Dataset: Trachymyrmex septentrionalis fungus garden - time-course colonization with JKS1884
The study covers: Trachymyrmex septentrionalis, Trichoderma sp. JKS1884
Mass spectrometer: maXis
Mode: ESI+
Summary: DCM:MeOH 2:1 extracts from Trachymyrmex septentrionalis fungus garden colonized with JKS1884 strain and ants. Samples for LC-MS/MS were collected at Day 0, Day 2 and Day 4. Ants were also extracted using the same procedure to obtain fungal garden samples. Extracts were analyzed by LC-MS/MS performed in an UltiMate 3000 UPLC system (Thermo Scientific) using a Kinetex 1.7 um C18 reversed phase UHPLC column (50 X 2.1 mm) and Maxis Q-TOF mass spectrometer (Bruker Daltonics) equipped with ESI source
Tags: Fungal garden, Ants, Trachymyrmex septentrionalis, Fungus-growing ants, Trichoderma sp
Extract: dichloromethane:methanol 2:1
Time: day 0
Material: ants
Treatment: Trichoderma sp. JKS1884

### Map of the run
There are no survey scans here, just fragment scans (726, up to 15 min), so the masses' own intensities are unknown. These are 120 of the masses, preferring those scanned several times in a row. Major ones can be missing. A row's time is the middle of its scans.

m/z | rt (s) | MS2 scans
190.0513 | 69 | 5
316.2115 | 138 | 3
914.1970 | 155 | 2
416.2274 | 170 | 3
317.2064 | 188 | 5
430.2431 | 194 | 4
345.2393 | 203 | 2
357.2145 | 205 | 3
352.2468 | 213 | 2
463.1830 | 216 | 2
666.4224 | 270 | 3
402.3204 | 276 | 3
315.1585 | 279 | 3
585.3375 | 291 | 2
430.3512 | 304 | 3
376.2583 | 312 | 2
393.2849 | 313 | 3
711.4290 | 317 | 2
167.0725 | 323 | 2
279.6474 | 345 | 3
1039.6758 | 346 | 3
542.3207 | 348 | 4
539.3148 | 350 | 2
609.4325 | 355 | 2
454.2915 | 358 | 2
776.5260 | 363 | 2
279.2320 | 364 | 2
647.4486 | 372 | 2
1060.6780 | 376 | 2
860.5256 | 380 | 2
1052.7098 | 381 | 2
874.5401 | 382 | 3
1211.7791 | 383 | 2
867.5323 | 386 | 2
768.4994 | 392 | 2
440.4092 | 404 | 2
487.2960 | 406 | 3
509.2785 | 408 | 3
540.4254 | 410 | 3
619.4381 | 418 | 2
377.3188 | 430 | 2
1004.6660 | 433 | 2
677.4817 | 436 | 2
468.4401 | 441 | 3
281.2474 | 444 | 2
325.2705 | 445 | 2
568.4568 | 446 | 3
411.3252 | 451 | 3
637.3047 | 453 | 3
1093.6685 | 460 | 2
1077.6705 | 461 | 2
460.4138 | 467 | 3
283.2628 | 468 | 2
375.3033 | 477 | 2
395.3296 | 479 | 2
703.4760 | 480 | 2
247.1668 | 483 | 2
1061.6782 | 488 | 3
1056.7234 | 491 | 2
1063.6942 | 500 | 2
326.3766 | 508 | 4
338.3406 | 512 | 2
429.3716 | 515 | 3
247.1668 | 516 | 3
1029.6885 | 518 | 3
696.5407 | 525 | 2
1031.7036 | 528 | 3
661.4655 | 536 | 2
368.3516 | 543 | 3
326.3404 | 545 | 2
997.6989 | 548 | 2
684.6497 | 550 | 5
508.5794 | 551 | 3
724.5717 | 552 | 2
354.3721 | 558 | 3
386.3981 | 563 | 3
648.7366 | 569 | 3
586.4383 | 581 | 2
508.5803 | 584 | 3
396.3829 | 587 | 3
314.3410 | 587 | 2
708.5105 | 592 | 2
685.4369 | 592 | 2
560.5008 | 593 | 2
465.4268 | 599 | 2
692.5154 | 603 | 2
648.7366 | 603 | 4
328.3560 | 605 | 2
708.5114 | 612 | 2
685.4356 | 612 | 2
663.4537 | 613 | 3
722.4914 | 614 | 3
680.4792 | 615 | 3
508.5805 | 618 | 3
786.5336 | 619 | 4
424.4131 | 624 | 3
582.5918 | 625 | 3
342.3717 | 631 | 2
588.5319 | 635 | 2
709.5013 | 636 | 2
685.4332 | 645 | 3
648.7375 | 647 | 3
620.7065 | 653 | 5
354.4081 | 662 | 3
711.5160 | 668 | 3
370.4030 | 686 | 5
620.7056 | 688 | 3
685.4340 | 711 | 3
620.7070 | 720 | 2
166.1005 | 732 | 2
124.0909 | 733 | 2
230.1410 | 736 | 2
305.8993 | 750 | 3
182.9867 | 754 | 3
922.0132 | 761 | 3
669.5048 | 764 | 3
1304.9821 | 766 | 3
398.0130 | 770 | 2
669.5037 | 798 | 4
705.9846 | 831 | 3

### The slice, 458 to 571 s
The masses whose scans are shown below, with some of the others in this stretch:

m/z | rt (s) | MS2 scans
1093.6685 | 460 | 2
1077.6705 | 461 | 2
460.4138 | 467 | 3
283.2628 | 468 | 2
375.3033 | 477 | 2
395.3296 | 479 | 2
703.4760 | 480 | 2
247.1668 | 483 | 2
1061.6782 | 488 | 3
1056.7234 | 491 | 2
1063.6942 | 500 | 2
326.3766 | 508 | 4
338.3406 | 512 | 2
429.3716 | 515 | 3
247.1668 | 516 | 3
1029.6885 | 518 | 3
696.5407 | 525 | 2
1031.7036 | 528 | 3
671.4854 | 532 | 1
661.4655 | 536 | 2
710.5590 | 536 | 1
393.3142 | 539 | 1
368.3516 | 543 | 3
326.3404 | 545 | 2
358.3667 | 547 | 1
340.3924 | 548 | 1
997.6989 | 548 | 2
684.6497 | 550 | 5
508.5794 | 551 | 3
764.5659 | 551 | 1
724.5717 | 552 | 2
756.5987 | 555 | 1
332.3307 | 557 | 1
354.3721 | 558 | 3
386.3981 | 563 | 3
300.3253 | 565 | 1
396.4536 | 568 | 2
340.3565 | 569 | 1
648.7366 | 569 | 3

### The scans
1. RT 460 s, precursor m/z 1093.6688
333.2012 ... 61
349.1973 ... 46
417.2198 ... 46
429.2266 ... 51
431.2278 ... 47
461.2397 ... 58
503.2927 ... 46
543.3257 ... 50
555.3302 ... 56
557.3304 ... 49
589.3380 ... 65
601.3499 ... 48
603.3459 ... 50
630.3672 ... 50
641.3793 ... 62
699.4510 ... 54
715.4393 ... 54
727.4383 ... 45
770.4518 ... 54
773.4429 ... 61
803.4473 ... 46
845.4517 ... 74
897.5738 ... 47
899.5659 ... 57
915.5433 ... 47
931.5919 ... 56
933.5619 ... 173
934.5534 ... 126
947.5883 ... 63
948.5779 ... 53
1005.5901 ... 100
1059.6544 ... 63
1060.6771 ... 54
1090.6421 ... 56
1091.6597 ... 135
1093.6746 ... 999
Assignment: A weak lead: PI 52:10, C61H99O13P, [M+Na]+. This ion alone may not settle the call. Estimated probability 0.53.
Peaks:
  1093.6746 C61H99NaO13P+ precursor
  1005.5901 C56H87NaO12P+ (C5H12O lost)
  934.5534 C49H84NaO13P+•
  933.5619 C53H83NaO10P+
  803.4473 C42H69NaO11P+
  349.1973 C27H25+

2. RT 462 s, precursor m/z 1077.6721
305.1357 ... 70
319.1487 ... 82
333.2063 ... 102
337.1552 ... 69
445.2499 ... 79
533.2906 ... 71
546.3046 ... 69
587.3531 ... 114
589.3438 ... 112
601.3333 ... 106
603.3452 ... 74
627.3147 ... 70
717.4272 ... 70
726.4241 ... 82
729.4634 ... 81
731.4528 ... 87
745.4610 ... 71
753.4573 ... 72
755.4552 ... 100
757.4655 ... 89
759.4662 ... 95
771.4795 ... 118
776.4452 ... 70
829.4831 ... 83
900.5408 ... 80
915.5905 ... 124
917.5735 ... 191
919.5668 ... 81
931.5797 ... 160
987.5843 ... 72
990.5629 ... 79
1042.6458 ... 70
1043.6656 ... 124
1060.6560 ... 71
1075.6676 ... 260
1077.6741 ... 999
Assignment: Precursor loses NH3 to 1060.6560, H2O + NH3 to 1042.6458.

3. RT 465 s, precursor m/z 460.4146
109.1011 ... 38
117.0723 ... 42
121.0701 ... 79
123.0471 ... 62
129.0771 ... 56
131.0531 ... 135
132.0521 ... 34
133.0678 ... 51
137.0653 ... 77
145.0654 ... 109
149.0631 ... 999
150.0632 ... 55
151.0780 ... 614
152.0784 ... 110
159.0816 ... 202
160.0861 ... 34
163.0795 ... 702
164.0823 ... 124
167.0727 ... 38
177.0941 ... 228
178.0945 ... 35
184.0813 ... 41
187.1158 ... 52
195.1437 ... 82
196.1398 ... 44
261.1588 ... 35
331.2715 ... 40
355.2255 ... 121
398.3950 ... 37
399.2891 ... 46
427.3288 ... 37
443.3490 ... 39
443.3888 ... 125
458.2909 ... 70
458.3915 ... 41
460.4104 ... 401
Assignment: Best ion formula, uncertain: C30H54NO2+. This spectrum alone may not be enough to confirm it. Much of the strong signal is not assigned to this ion.

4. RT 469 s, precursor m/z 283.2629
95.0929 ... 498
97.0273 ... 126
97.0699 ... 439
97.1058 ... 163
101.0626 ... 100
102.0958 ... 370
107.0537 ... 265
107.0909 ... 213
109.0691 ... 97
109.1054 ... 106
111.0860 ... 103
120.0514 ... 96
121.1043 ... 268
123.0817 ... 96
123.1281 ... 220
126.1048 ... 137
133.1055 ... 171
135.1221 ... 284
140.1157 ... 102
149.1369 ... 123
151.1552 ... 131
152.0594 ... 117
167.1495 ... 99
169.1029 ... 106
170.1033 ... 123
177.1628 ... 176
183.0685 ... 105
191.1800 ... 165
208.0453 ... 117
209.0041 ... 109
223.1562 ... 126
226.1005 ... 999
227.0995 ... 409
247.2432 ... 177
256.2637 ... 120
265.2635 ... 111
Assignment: Best ion formula, uncertain: C18H35O2+. Much of the strong signal is not assigned to this ion.

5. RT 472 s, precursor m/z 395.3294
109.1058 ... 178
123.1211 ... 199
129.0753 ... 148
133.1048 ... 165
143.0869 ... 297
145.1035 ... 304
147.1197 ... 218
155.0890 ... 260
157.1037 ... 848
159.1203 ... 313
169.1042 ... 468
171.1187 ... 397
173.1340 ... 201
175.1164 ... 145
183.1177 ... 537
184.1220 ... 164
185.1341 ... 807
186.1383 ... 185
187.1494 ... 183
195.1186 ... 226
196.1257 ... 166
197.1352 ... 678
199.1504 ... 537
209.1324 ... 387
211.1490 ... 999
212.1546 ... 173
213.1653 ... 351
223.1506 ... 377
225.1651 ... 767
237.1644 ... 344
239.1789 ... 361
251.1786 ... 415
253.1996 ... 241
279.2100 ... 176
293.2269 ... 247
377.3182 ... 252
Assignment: Ion formula C28H43O+; adduct and structure open. Estimated probability 1.00. Likely class: Steroids and steroid derivatives.
Chance of each structure:
  0.21 Cerevisterol, CC(C)C(C)C=CC(C)C1CCC2C3=CC(O)C4(O)CC(O)CCC4(C)C3CCC21C as [M+H-2H2O]+
  0.14 ergosta-5,7,22,24(28)-tetraen-3beta-ol, C=C(C=CC(C)C1CCC2C3=CC=C4CC(O)CCC4(C)C3CCC21C)C(C)C as [M+H]+
  0.06 2beta,3beta,12alpha-trihydroxyergosta-7,22-diene, CC(C)C(C)C=CC(C)C1CCC2C3=CCC4CC(O)C(O)CC4(C)C3CC(O)C21C as [M+H-2H2O]+
  0.59 something else
Peaks:
  293.2269 C22H29+
  237.1644 C18H21+
  225.1651 C17H21+
  223.1506 C17H19+
  213.1653 C16H21+
  211.1490 C16H19+
  209.1324 C16H17+
  199.1504 C15H19+
  196.1257 C15H16+•
  195.1186 C15H15+
  187.1494 C14H19+
  185.1341 C14H17+
  183.1177 C14H15+
  173.1340 C13H17+
  171.1187 C13H15+
  143.0869 C11H11+

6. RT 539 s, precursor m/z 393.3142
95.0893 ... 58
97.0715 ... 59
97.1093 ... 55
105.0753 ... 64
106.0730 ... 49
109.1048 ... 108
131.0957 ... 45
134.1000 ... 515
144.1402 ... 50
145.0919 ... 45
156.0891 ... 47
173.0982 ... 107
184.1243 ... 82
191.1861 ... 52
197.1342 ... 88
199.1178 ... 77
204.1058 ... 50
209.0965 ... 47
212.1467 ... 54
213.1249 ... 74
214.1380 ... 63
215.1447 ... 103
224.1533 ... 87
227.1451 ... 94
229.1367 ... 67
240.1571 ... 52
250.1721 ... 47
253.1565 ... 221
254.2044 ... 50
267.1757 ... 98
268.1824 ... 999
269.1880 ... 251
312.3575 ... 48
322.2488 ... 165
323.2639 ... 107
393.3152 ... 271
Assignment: Best ion formula, uncertain: C28H41O+.

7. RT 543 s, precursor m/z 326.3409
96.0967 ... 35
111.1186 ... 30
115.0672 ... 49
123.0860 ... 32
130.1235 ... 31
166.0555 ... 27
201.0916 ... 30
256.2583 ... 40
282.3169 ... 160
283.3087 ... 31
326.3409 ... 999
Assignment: Best ion formula, uncertain: C21H44NO+.

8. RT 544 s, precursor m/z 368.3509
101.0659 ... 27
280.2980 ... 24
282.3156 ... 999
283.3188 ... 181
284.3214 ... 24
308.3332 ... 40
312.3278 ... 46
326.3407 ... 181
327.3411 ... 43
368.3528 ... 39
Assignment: Ion formula C23H46NO2+; adduct and structure open. This scan alone may not settle the call. Estimated probability 0.93.
Peaks:
  368.3528 C23H46NO2+ precursor
  312.3278 C20H42NO+ (C3H4O lost)
  282.3156 C19H40N+ (C4H6O2 lost)

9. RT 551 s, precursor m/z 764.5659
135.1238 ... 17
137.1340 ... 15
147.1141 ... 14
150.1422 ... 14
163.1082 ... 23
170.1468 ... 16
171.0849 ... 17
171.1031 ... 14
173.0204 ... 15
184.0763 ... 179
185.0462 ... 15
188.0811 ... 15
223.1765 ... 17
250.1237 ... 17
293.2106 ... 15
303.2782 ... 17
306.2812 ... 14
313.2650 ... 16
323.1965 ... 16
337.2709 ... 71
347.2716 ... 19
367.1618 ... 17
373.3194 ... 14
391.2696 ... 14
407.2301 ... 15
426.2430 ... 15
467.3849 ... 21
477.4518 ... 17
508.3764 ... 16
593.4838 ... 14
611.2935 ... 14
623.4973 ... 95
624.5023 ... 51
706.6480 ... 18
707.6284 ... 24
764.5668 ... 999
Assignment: Low-mass fragments fit 171.1031 C9H15O3+, 163.1082 C6H15N2O3+, 137.1340 C10H17+.

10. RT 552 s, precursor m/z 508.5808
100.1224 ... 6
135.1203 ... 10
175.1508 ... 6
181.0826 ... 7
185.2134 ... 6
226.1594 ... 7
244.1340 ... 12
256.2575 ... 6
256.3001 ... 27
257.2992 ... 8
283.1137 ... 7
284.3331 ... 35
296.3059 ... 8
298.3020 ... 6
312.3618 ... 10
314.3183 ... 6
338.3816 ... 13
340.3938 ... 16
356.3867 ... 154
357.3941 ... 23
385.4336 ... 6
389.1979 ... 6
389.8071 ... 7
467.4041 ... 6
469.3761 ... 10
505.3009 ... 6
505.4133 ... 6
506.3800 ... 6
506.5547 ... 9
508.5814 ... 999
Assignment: Best ion formula, uncertain: C35H74N+. This scan alone may not settle the call.

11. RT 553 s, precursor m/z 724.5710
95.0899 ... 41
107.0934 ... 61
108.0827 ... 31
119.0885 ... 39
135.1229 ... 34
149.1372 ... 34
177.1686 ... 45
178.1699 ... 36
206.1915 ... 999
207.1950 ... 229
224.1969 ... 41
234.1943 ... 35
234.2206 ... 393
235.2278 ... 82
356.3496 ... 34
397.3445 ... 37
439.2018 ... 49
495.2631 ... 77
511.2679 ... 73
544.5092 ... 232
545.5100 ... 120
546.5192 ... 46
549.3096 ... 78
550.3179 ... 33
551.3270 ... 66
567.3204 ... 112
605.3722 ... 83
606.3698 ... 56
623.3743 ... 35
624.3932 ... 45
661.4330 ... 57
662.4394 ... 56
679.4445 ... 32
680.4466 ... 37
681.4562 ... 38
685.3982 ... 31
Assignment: A weak lead: HexCer 36:3;O2, C42H77NO8, [M+H]+. Estimated probability 0.64.
Peaks:
  545.5100 C40H65+
  206.1915 C14H24N+

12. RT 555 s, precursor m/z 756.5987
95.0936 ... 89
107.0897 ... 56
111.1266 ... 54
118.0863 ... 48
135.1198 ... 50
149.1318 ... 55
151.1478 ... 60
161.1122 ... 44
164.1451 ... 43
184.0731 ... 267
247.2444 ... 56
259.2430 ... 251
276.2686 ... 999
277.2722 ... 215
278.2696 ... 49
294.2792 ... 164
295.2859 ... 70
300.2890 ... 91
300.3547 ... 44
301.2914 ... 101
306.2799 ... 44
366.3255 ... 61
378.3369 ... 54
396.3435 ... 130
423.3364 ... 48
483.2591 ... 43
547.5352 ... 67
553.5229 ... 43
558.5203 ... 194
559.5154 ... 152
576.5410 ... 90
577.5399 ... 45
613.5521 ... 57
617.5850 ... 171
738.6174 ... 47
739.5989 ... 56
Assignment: Likely the lipid HexCer 37:2;O3 (C43H81NO9, [M+H]+). Estimated probability 0.75.
Peaks:
  577.5399 C41H69O+
  576.5410 C37H70NO3+
  559.5154 C40H65N+•
  558.5203 C41H66+•
  553.5229 C35H69O4+
  378.3369 C24H44NO2+
  306.2799 C20H36NO+
  301.2914 C22H37+
  294.2792 C19H36NO+
  276.2686 C19H34N+
  259.2430 C19H31+
  247.2444 C18H31+
  164.1451 C11H18N+
  118.0863 C5H12NO2+

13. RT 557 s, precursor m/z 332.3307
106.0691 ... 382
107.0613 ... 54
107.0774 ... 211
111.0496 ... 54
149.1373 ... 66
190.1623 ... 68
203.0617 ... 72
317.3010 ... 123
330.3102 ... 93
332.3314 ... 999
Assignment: Ion formula C23H42N+; adduct and structure open. This scan alone may not settle the call.

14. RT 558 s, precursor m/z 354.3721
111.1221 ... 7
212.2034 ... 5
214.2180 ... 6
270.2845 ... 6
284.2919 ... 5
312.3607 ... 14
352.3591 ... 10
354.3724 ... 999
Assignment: Ion formula C23H48NO+; adduct and structure open. This scan alone may not settle the call.

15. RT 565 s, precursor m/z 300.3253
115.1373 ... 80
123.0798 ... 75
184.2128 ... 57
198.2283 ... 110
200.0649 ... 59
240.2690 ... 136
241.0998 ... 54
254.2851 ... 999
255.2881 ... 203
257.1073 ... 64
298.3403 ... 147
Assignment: Ion formula C19H42NO+; adduct and structure open. Estimated probability 1.00.
Peaks:
  254.2851 C17H36N+ (C2H6O lost)
  240.2690 C16H34N+ (C3H8O lost)

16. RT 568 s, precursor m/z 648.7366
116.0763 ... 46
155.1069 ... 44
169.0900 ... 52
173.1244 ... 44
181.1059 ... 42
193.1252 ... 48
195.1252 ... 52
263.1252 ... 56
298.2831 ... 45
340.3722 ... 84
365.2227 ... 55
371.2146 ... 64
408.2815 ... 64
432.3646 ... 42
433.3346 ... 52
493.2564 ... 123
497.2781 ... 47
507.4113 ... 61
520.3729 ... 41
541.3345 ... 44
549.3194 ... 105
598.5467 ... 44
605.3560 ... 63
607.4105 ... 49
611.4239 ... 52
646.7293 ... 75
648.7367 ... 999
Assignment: Best ion formula, uncertain: C45H94N+. This scan alone may not settle the call.

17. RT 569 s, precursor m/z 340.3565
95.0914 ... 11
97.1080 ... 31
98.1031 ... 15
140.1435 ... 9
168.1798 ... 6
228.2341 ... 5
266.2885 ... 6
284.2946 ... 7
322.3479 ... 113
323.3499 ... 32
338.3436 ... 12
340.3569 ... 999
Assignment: Likely formula C22H45NO ([M+H]+, ion C22H46NO+). Estimated probability 0.91.
Chance of each structure for C22H45NO [M+H]+:
  0.28 2-[[(Z)-icos-11-enyl]amino]ethanol, CCCCCCCCC=CCCCCCCCCCCNCCO
  0.06 3-(nonadec-1-enylamino)propan-1-ol, CCCCCCCCCCCCCCCCCC=CNCCCO
  0.03 CCCCCCCCCCCCCCCCC1CCC(O)C(C)N1 (in silico)
  0.63 something else
Peaks:
  340.3569 C22H46NO+ precursor
  322.3479 C22H44N+ (H2O lost)
  284.2946 C18H38NO+ (C4H8 lost)
  228.2341 C14H30NO+
  140.1435 C9H18N+

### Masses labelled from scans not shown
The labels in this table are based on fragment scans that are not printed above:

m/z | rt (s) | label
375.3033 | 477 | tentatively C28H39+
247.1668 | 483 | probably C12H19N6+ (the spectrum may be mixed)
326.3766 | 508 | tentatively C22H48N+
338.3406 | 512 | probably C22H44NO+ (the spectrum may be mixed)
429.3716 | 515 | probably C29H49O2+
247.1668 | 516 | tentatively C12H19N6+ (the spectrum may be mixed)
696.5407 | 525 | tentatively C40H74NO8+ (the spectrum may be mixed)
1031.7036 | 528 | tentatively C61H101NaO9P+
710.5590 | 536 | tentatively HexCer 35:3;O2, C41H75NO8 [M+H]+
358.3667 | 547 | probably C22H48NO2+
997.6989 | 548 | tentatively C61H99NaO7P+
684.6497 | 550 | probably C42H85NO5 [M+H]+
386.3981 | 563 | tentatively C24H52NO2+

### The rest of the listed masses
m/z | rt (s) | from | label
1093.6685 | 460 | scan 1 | tentatively PI 52:10, C61H99O13P [M+Na]+
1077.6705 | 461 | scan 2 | unknown
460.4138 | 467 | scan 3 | tentatively C30H54NO2+ (the spectrum may be mixed)
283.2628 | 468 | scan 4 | tentatively C18H35O2+ (the spectrum may be mixed)
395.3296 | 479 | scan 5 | C28H43O+
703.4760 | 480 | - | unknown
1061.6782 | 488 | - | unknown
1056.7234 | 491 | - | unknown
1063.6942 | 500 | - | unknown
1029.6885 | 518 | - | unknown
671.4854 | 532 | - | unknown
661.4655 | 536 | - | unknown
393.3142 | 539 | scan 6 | tentatively C28H41O+
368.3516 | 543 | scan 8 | probably C23H46NO2+
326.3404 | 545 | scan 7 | tentatively C21H44NO+
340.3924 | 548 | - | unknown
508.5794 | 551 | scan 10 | tentatively C35H74N+
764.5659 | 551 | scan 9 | unknown
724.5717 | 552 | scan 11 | tentatively HexCer 36:3;O2, C42H77NO8 [M+H]+
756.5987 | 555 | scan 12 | likely HexCer 37:2;O3, C43H81NO9 [M+H]+
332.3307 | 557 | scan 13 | probably C23H42N+
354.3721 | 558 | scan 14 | probably C23H48NO+
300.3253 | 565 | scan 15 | C19H42NO+
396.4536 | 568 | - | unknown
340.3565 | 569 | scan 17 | probably C22H45NO [M+H]+
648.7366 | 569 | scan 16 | tentatively C45H94N+